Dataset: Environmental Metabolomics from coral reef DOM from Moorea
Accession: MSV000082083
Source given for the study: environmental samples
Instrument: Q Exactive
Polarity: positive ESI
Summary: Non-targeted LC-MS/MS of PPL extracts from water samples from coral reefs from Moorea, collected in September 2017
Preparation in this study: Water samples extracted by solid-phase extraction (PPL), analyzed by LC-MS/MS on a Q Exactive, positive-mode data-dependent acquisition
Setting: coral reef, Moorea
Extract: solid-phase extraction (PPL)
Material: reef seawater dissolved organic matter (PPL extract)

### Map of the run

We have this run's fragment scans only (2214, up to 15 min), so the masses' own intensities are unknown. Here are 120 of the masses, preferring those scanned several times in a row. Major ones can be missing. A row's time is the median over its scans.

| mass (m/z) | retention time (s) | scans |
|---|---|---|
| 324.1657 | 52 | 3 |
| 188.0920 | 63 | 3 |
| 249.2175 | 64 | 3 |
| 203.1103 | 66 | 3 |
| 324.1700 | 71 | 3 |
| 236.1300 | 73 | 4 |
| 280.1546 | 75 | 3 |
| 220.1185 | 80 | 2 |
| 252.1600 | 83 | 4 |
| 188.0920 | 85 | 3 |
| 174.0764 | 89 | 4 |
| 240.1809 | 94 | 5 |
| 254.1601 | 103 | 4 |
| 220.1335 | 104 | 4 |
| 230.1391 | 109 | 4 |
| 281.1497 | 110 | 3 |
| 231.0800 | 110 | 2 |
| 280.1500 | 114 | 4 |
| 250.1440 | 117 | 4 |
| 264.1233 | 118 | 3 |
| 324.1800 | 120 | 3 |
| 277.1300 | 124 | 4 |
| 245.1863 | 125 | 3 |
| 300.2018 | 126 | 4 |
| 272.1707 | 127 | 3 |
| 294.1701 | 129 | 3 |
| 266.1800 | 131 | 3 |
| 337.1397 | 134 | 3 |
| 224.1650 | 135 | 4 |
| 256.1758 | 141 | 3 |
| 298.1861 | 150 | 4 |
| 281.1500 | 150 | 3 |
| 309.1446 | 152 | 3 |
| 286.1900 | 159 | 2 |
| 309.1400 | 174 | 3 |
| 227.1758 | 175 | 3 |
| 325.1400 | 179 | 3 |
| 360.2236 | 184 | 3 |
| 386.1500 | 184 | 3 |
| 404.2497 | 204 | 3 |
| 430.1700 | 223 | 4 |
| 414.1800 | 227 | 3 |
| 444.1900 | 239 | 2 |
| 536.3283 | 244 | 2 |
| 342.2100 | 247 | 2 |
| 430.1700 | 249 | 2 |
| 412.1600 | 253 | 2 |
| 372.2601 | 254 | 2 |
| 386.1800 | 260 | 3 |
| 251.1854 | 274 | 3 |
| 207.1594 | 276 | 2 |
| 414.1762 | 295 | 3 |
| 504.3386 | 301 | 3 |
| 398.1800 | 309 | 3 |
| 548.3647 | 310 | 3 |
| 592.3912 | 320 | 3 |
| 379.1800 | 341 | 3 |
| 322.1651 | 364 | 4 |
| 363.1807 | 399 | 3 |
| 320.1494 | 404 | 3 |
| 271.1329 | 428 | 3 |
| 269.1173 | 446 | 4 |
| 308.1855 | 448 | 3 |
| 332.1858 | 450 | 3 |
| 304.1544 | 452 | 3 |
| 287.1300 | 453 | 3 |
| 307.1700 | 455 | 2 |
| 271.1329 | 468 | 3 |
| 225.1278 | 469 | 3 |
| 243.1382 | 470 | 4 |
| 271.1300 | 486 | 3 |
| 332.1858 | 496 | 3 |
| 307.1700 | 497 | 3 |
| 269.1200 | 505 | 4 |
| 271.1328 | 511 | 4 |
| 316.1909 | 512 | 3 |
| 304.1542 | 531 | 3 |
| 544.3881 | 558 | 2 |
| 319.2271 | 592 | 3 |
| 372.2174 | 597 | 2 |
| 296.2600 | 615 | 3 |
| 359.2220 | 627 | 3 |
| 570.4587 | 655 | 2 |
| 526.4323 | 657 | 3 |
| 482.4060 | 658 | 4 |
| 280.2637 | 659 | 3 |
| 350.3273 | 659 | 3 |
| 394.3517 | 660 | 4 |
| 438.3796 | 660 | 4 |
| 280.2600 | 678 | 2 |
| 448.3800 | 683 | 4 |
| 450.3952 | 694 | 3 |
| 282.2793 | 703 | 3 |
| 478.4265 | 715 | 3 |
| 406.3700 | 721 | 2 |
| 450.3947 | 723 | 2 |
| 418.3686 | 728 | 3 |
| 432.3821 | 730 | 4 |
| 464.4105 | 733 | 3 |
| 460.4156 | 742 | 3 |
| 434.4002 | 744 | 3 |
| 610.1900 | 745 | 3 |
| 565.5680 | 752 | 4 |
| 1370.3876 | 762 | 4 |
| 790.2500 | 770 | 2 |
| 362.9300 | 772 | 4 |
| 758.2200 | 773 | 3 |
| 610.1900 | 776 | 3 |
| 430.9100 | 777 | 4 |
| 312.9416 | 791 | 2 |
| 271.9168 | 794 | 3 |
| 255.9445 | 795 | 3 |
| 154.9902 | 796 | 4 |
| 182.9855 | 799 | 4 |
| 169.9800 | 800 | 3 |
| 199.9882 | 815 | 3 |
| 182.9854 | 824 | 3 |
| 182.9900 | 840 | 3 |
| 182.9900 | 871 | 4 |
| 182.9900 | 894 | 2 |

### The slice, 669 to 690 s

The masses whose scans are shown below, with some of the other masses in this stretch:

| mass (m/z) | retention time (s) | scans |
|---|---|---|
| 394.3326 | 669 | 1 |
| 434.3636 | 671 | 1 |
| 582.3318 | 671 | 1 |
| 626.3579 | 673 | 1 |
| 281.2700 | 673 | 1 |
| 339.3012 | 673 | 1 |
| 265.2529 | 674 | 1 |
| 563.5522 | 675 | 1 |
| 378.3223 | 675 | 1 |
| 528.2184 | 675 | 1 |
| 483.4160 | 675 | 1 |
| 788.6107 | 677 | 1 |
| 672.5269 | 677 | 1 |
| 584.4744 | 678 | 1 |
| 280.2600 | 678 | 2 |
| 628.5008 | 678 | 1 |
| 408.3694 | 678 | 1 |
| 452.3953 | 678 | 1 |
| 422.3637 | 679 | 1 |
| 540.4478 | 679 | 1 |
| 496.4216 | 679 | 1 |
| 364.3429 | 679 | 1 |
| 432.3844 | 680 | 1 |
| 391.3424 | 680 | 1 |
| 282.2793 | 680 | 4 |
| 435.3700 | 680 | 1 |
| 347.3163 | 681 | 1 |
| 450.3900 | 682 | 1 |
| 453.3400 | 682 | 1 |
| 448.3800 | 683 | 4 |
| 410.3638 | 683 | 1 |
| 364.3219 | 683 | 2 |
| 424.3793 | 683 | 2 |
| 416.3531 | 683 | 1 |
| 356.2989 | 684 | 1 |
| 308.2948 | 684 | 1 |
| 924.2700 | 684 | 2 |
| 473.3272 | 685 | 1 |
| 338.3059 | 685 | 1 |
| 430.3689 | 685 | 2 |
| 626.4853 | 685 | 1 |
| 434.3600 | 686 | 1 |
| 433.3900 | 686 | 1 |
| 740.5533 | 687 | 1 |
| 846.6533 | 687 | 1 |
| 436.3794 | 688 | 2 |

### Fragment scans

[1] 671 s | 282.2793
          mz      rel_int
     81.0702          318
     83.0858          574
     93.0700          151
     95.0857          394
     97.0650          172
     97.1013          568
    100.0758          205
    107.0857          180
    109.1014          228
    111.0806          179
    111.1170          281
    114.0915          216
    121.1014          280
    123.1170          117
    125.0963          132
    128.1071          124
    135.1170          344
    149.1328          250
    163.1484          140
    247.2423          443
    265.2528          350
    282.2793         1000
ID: Ion formula C18H36NO+; adduct and structure open.
Peak formulas, by exact mass: 282.2793: precursor | 265.2528: C18H33O+ | 247.2423: C18H31+ | 149.1328: C11H17+ | 135.1170: C10H15+ | 128.1071: C7H14NO+ | 125.0963: C8H13O+ | 123.1170: C9H15+ | 121.1014: C9H13+ | 114.0915: C6H12NO+ | 111.1170: C8H15+ | 111.0806: C7H11O+ | 109.1014: C8H13+ | 107.0857: C8H11+ | 100.0758: C5H10NO+ | 97.1013: C7H13+ | 97.0650: C6H9O+ | 95.0857: C7H11+ | 93.0700: C7H9+ | 83.0858: C6H11+ | 81.0702: C6H9+

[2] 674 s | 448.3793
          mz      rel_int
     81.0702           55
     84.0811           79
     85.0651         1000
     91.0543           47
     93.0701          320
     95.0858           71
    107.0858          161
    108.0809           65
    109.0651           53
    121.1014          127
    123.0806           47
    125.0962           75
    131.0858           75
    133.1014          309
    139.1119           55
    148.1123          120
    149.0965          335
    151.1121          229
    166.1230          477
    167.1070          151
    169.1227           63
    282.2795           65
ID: Ion formula C28H50NO3+; adduct and structure open.
Peak formulas, by exact mass: 282.2795: C18H36NO+ | 169.1227: C10H17O2+ | 167.1070: C10H15O2+ | 166.1230: C10H16NO+ | 151.1121: C10H15O+ | 149.0965: C10H13O+ | 148.1123: C10H14N+ | 139.1119: C9H15O+ | 133.1014: C10H13+ | 131.0858: C10H11+ | 125.0962: C8H13O+ | 123.0806: C8H11O+ | 121.1014: C9H13+ | 109.0651: C7H9O+ | 108.0809: C7H10N+ | 107.0858: C8H11+ | 95.0858: C7H11+ | 93.0701: C7H9+ | 91.0543: C7H7+ | 85.0651: C5H9O+ | 84.0811: C5H10N+ | 81.0702: C6H9+

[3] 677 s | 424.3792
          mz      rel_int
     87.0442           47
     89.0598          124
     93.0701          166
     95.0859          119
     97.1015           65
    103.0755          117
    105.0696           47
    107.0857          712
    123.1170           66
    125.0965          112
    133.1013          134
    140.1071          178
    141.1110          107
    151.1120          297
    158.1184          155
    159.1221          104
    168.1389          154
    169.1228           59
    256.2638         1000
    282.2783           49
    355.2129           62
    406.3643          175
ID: Ion formula C26H50NO3+; adduct and structure open.
Peak formulas, by exact mass: 256.2638: C16H34NO+ | 169.1228: C10H17O2+ | 168.1389: C10H18NO+ | 158.1184: C8H16NO2+ | 151.1120: C10H15O+ | 140.1071: C8H14NO+ | 133.1013: C10H13+ | 125.0965: C8H13O+ | 123.1170: C9H15+ | 107.0857: C8H11+ | 105.0696: C8H9+ | 103.0755: C5H11O2+ | 97.1015: C7H13+ | 95.0859: C7H11+ | 93.0701: C7H9+ | 87.0442: C4H7O2+

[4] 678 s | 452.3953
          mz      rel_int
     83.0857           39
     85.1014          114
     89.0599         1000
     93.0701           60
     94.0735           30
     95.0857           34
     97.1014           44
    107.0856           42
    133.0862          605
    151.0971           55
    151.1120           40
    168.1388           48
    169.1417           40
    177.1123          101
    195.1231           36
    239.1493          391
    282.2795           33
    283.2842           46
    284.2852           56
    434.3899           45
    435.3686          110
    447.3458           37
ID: [M+NH4]+ of C24H50O6; probably CCCCCCCCCCCCCCOCCOCCOCCOCCOCCO or a near isomer.
Peak formulas, by exact mass: 435.3686: C24H51O6+ | 239.1493: C10H23O6+ | 168.1388: C10H18NO+ | 151.1120: C10H15O+ | 151.0971: C6H15O4+ | 107.0856: C8H11+ | 97.1014: C7H13+ | 93.0701: C7H9+ | 85.1014: C6H13+

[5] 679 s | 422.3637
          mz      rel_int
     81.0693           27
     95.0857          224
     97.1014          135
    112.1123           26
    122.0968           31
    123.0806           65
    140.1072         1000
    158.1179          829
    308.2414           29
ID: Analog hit: FA 18:1 amide of gamma-aminobutyric acid | [M+H]+ | delta +54.0470 | +C4H6. Ion C26H48NO3+, neutral C26H47NO3. Treat the relationship as a lead only.
Peak formulas, by exact mass: 158.1179: C8H16NO2+ | 140.1072: C8H14NO+ | 123.0806: C8H11O+ | 97.1014: C7H13+ | 95.0857: C7H11+ | 81.0693: C6H9+

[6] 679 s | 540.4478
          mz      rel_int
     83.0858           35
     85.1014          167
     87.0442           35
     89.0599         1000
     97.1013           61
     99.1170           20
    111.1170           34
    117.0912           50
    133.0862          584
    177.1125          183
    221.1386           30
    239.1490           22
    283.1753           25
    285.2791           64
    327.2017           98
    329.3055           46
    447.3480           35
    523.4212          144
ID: Tentatively CCCCCCCCCCCCCCOCCOCCOCCOCCOCCOCCOCCO or a related isomer (C28H58O8, [M+NH4]+).
Peak formulas, by exact mass: 523.4212: C28H59O8+ | 327.2017: C14H31O8+ | 285.2791: C18H37O2+ | 117.0912: C6H13O2+ | 97.1013: C7H13+ | 85.1014: C6H13+

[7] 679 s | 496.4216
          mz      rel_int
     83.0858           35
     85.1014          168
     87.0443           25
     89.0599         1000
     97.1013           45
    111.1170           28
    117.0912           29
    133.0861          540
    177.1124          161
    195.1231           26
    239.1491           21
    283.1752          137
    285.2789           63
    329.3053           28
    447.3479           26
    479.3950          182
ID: Tentatively 3,6,9,12,15,18-Hexaoxadotriacontan-1-ol, CCCCCCCCCCCCCCOCCOCCOCCOCCOCCOCCO or a related isomer (C26H54O7, [M+NH4]+).
Peak formulas, by exact mass: 479.3950: C26H55O7+ | 283.1752: C12H27O7+ | 97.1013: C7H13+ | 85.1014: C6H13+

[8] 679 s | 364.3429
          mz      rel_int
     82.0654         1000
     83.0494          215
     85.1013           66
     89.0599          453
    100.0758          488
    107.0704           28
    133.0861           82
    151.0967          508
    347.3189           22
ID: Ion formula C20H46NO4+; adduct and structure open. Class: Organooxygen compounds.
Peak formulas, by exact mass: 151.0967: C6H15O4+ | 85.1013: C6H13+ | 83.0494: C5H7O+

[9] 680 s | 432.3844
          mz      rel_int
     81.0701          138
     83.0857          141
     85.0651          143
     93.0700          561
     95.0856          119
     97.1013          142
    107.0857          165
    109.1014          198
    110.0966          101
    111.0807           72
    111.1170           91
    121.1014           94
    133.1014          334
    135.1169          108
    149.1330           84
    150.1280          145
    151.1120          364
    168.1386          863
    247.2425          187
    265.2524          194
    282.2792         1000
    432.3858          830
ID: Ion formula C28H50NO2+; adduct and structure open.
Peak formulas, by exact mass: 432.3858: precursor | 282.2792: C18H36NO+ | 265.2524: C18H33O+ | 247.2425: C18H31+ | 168.1386: C10H18NO+ | 151.1120: C10H15O+ | 150.1280: C10H16N+ | 149.1330: C11H17+ | 135.1169: C10H15+ | 133.1014: C10H13+ | 121.1014: C9H13+ | 111.1170: C8H15+ | 111.0807: C7H11O+ | 110.0966: C7H12N+ | 109.1014: C8H13+ | 107.0857: C8H11+ | 97.1013: C7H13+ | 95.0856: C7H11+ | 93.0700: C7H9+ | 85.0651: C5H9O+ | 83.0857: C6H11+ | 81.0701: C6H9+

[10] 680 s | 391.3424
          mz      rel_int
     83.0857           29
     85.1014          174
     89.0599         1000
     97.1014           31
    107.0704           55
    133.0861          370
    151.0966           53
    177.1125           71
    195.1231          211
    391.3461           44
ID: [M+H]+ of C22H46O5; probably 2-[2-[2-(2-tetradecoxyethoxy)ethoxy]ethoxy]ethanol, CCCCCCCCCCCCCCOCCOCCOCCOCCO or a near isomer.
Peak formulas, by exact mass: 391.3461: precursor | 195.1231: C8H19O5+ | 151.0966: C6H15O4+ | 107.0704: C4H11O3+ | 85.1014: C6H13+

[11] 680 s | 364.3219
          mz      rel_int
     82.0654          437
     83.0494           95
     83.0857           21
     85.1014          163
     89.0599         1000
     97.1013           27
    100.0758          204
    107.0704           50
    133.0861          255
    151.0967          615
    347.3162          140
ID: Ion formula C23H42NO2+; adduct and structure open. This scan alone may not settle the call.
Peak formulas, by exact mass: 100.0758: C5H10NO+ | 85.1014: C6H13+ | 83.0494: C5H7O+ | 82.0654: C5H8N+

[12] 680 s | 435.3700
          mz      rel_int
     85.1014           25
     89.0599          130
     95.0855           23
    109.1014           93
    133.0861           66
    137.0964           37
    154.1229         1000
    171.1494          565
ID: Elutes with scan 4, and together they fit one molecule, C24H50O6, as [M+NH4]+ there and [M+H]+ here. From this scan alone: Small ions: 171.1494 C9H19N2O+, 154.1229 C9H16NO+, 133.0861 C6H13O3+, 109.1014 C8H13+, 89.0599 C4H9O2+. Candidate ion formulas, none certain: C25H47N4O2+ 0.31. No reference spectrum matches.

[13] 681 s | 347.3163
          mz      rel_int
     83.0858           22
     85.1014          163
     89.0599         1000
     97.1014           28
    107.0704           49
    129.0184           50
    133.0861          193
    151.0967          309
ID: Tentatively 2-[2-(2-tetradecoxyethoxy)ethoxy]ethanol, CCCCCCCCCCCCCCOCCOCCOCCO or a related isomer (C20H42O4, [M+H]+).
Peak formulas, by exact mass: 151.0967: C6H15O4+ | 107.0704: C4H11O3+ | 85.1014: C6H13+

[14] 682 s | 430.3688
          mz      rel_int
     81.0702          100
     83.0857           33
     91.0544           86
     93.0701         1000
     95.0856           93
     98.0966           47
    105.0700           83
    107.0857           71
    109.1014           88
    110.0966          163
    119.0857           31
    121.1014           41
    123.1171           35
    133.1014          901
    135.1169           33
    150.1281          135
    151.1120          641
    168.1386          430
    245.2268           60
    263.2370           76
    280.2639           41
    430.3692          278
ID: Ion formula C28H48NO2+; adduct and structure open.
Peak formulas, by exact mass: 430.3692: precursor | 280.2639: C18H34NO+ | 263.2370: C18H31O+ | 245.2268: C18H29+ | 168.1386: C10H18NO+ | 151.1120: C10H15O+ | 150.1281: C10H16N+ | 133.1014: C10H13+ | 121.1014: C9H13+ | 110.0966: C7H12N+ | 109.1014: C8H13+ | 107.0857: C8H11+ | 105.0700: C8H9+ | 98.0966: C6H12N+ | 95.0856: C7H11+ | 93.0701: C7H9+ | 91.0544: C7H7+ | 81.0702: C6H9+

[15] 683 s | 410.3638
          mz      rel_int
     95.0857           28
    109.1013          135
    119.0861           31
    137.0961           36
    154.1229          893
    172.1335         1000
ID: Ion C25H48NO3+, likely [M+H]+ of C25H47NO3; structure open.
Peak formulas, by exact mass: 172.1335: C9H18NO2+ | 154.1229: C9H16NO+ | 109.1013: C8H13+
Chance of each structure for C25H47NO3 [M+H]+: CCCCCCCCCCCCCCCC(=O)NCC1(CC(=O)O)CCCCC1 (in silico), p=0.15 | 2-(hexadecanoylamino)-6-methyl-5-methylideneheptanoic acid, C=C(CCC(NC(=O)CCCCCCCCCCCCCCC)C(=O)O)C(C)C, p=0.05 | other, p=0.80

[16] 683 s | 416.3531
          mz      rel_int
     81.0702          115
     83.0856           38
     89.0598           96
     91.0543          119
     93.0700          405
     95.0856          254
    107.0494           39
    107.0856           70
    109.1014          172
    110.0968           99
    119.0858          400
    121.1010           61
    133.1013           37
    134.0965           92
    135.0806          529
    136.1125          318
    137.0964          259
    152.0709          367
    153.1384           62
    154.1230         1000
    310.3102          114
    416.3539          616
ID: Ion formula C27H46NO2+; adduct and structure open.
Peak formulas, by exact mass: 416.3539: precursor | 310.3102: C20H40NO+ | 154.1230: C9H16NO+ | 152.0709: C8H10NO2+ | 137.0964: C9H13O+ | 136.1125: C9H14N+ | 135.0806: C9H11O+ | 134.0965: C9H12N+ | 121.1010: C9H13+ | 119.0858: C9H11+ | 110.0968: C7H12N+ | 109.1014: C8H13+ | 107.0856: C8H11+ | 95.0856: C7H11+ | 93.0700: C7H9+ | 91.0543: C7H7+ | 81.0702: C6H9+

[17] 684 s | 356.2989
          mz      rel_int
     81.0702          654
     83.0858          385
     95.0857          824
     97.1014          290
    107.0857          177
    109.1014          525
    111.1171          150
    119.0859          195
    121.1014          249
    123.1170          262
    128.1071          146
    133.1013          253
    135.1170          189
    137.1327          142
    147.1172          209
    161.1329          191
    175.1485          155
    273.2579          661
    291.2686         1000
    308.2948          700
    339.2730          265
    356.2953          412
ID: Best formula C21H41NOS as [M+H]+; not identified further.
Peak formulas, by exact mass: 356.2953: precursor | 339.2730: C21H39OS+ | 308.2948: C20H38NO+ | 291.2686: C20H35O+ | 273.2579: C20H33+ | 175.1485: C13H19+ | 161.1329: C12H17+ | 147.1172: C11H15+ | 137.1327: C10H17+ | 135.1170: C10H15+ | 133.1013: C10H13+ | 128.1071: C7H14NO+ | 123.1170: C9H15+ | 121.1014: C9H13+ | 119.0859: C9H11+ | 111.1171: C8H15+ | 109.1014: C8H13+ | 107.0857: C8H11+ | 97.1014: C7H13+ | 95.0857: C7H11+ | 83.0858: C6H11+ | 81.0702: C6H9+

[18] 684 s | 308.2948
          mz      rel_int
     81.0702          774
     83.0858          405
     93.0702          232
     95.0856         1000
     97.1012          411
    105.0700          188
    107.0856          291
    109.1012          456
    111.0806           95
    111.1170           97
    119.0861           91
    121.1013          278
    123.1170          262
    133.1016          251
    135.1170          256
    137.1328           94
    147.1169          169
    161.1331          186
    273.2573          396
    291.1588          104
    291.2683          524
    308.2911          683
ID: Ion formula C20H38NO+; adduct and structure open.
Peak formulas, by exact mass: 291.2683: C20H35O+ | 273.2573: C20H33+ | 161.1331: C12H17+ | 147.1169: C11H15+ | 137.1328: C10H17+ | 135.1170: C10H15+ | 133.1016: C10H13+ | 123.1170: C9H15+ | 121.1013: C9H13+ | 119.0861: C9H11+ | 111.1170: C8H15+ | 111.0806: C7H11O+ | 109.1012: C8H13+ | 107.0856: C8H11+ | 105.0700: C8H9+ | 97.1012: C7H13+ | 95.0856: C7H11+ | 93.0702: C7H9+ | 83.0858: C6H11+ | 81.0702: C6H9+

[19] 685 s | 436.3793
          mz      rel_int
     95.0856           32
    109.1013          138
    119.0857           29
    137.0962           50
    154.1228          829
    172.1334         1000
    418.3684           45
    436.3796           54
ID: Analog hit: FA 18:1 amide of gamma-aminobutyric acid | [M+H]+ | delta +68.0626 | +C5H8. That gives C27H49NO3 ([M+H]+). Treat the relationship as a lead only.
Peak formulas, by exact mass: 436.3796: precursor | 172.1334: C9H18NO2+ | 154.1228: C9H16NO+ | 137.0962: C9H13O+ | 109.1013: C8H13+ | 95.0856: C7H11+

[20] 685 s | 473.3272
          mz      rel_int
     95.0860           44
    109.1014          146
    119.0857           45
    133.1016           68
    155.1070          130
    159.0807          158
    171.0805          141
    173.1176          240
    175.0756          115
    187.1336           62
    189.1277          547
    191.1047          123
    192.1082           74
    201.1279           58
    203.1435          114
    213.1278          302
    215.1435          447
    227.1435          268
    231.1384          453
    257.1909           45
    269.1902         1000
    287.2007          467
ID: Best ion formula, uncertain: C29H45O5+.
Peak formulas, by exact mass: 287.2007: C19H27O2+ | 269.1902: C19H25O+ | 257.1909: C18H25O+ | 231.1384: C15H19O2+ | 227.1435: C16H19O+ | 215.1435: C15H19O+ | 213.1278: C15H17O+ | 203.1435: C14H19O+ | 201.1279: C14H17O+ | 189.1277: C13H17O+ | 187.1336: C10H19O3+ | 175.0756: C11H11O2+ | 173.1176: C9H17O3+ | 171.0805: C12H11O+ | 159.0807: C11H11O+ | 155.1070: C9H15O2+ | 133.1016: C10H13+ | 119.0857: C9H11+ | 109.1014: C8H13+ | 95.0860: C7H11+

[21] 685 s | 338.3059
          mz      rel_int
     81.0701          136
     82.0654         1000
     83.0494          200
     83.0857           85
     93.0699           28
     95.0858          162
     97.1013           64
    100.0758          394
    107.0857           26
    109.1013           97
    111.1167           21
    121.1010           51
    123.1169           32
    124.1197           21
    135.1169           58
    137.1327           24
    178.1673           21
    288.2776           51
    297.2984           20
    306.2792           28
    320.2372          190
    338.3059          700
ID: Ion formula C21H40NO2+; adduct and structure open.
Peak formulas, by exact mass: 338.3059: precursor | 135.1169: C10H15+ | 121.1010: C9H13+ | 109.1013: C8H13+ | 100.0758: C5H10NO+ | 97.1013: C7H13+ | 95.0858: C7H11+ | 83.0857: C6H11+ | 83.0494: C5H7O+ | 82.0654: C5H8N+ | 81.0701: C6H9+

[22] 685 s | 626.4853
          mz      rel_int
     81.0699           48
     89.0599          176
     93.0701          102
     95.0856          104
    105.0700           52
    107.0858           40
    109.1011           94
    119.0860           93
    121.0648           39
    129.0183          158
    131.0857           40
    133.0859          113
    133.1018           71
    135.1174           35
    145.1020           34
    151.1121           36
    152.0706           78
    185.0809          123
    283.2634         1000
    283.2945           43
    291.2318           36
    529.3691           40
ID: Ion C32H68NO10+, likely [M+NH4]+ of C32H64O10; structure open.
Peak formulas, by exact mass: 283.2634: C18H35O2+ | 185.0809: C9H13O4+ | 152.0706: C8H10NO2+ | 133.1018: C10H13+ | 133.0859: C6H13O3+ | 131.0857: C10H11+ | 129.0183: C5H5O4+ | 119.0860: C9H11+ | 109.1011: C8H13+ | 107.0858: C8H11+ | 105.0700: C8H9+ | 95.0856: C7H11+ | 93.0701: C7H9+ | 89.0599: C4H9O2+ | 81.0699: C6H9+
Chance of each structure for C32H64O10 [M+NH4]+: CCCCCCCCCCCCCCCC(=O)OCCOCCOCCOCCOCCOCCOCCOCCO, p=0.52 | other, p=0.48

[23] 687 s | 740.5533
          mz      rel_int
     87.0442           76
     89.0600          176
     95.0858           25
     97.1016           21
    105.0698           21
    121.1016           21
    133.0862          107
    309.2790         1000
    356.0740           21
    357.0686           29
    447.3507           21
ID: Ion C38H78NO12+, likely [M+NH4]+ of C38H74O12; structure open. Class: Fatty Acyls.
Peak formulas, by exact mass: 309.2790: C20H37O2+ | 133.0862: C6H13O3+ | 89.0600: C4H9O2+ | 87.0442: C4H7O2+
Chance of each structure for C38H74O12 [M+NH4]+: CCCCCCCCC=CCCCCCCCC(=O)OCCOCCOCCOCCOCCOCCOCCOCCOCCOCCO (in silico), p=0.22 | other, p=0.78

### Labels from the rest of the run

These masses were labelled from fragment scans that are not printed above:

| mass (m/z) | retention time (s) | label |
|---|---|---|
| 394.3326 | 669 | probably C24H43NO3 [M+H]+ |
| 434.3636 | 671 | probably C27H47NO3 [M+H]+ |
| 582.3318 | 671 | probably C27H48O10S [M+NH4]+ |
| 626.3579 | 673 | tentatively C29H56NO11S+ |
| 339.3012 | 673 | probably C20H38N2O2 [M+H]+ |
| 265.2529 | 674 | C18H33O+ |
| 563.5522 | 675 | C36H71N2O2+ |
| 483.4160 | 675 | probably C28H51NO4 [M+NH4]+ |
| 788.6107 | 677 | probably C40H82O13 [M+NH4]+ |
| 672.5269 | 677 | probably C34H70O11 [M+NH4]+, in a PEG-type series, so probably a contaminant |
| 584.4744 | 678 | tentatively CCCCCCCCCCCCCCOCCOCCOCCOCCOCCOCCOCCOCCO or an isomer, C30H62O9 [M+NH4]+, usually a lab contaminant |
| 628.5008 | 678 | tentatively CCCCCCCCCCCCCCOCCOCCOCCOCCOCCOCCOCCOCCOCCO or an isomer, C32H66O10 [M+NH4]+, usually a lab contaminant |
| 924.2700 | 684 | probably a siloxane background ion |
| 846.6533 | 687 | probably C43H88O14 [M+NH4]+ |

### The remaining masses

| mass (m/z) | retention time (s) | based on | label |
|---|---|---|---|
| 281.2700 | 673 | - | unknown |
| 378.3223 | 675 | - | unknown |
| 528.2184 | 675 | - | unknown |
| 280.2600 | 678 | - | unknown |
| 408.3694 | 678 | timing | probably [M+NH4]+ of the molecule that gives 391.3424 (C22H46O5), usually a lab contaminant |
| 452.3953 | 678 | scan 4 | likely CCCCCCCCCCCCCCOCCOCCOCCOCCOCCO or an isomer, C24H50O6 [M+NH4]+, usually a lab contaminant |
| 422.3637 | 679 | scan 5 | probably C26H47NO3 [M+H]+ |
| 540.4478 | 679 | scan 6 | tentatively CCCCCCCCCCCCCCOCCOCCOCCOCCOCCOCCOCCO or an isomer, C28H58O8 [M+NH4]+, usually a lab contaminant |
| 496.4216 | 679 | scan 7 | tentatively 3,6,9,12,15,18-Hexaoxadotriacontan-1-ol or an isomer, C26H54O7 [M+NH4]+, usually a lab contaminant |
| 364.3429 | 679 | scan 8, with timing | probably [M+NH4]+ of the molecule that gives 347.3163 (tentatively 2-[2-(2-tetradecoxyethoxy)ethoxy]ethanol or an isomer), usually a lab contaminant |
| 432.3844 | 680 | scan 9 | C28H50NO2+ |
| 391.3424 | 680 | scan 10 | likely 2-[2-[2-(2-tetradecoxyethoxy)ethoxy]ethoxy]ethanol or an isomer, C22H46O5 [M+H]+, usually a lab contaminant |
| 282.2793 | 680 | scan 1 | C18H36NO+ |
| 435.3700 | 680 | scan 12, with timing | probably [M+H]+ of the molecule that gives 452.3953 (likely CCCCCCCCCCCCCCOCCOCCOCCOCCOCCO or an isomer), usually a lab contaminant |
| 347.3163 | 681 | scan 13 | tentatively 2-[2-(2-tetradecoxyethoxy)ethoxy]ethanol or an isomer, C20H42O4 [M+H]+, usually a lab contaminant |
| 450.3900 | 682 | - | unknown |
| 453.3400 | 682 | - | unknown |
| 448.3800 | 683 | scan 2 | C28H50NO3+ |
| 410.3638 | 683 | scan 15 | probably C25H47NO3 [M+H]+ |
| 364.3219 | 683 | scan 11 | probably C23H42NO2+ |
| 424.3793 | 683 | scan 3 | C26H50NO3+ |
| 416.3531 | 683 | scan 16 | C27H46NO2+ |
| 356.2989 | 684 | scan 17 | probably C21H41NOS [M+H]+ |
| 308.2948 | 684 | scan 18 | C20H38NO+ |
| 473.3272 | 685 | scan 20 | tentatively C29H45O5+ |
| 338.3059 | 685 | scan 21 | C21H40NO2+ |
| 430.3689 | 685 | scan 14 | C28H48NO2+ |
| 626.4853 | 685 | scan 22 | probably C32H64O10 [M+NH4]+ |
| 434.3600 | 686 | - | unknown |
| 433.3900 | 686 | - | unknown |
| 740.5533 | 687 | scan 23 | probably C38H74O12 [M+NH4]+ |
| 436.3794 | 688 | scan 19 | probably C27H49NO3 [M+H]+ |

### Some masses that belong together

- At 678 s, 2 masses probably come from one molecule, likely CCCCCCCCCCCCCCOCCOCCOCCOCCOCCO or an isomer (C24H50O6), usually a lab contaminant: 452.3953 [M+NH4]+ and 435.3700 [M+H]+.
- At 680 s, 2 masses probably come from one molecule, likely 2-[2-[2-(2-tetradecoxyethoxy)ethoxy]ethoxy]ethanol or an isomer (C22H46O5), usually a lab contaminant: 391.3424 [M+H]+ and 408.3694 [M+NH4]+.
- At 681 s, 2 masses probably come from one molecule, tentatively 2-[2-(2-tetradecoxyethoxy)ethoxy]ethanol or an isomer (C20H42O4), usually a lab contaminant: 347.3163 [M+H]+ and 364.3429 [M+NH4]+.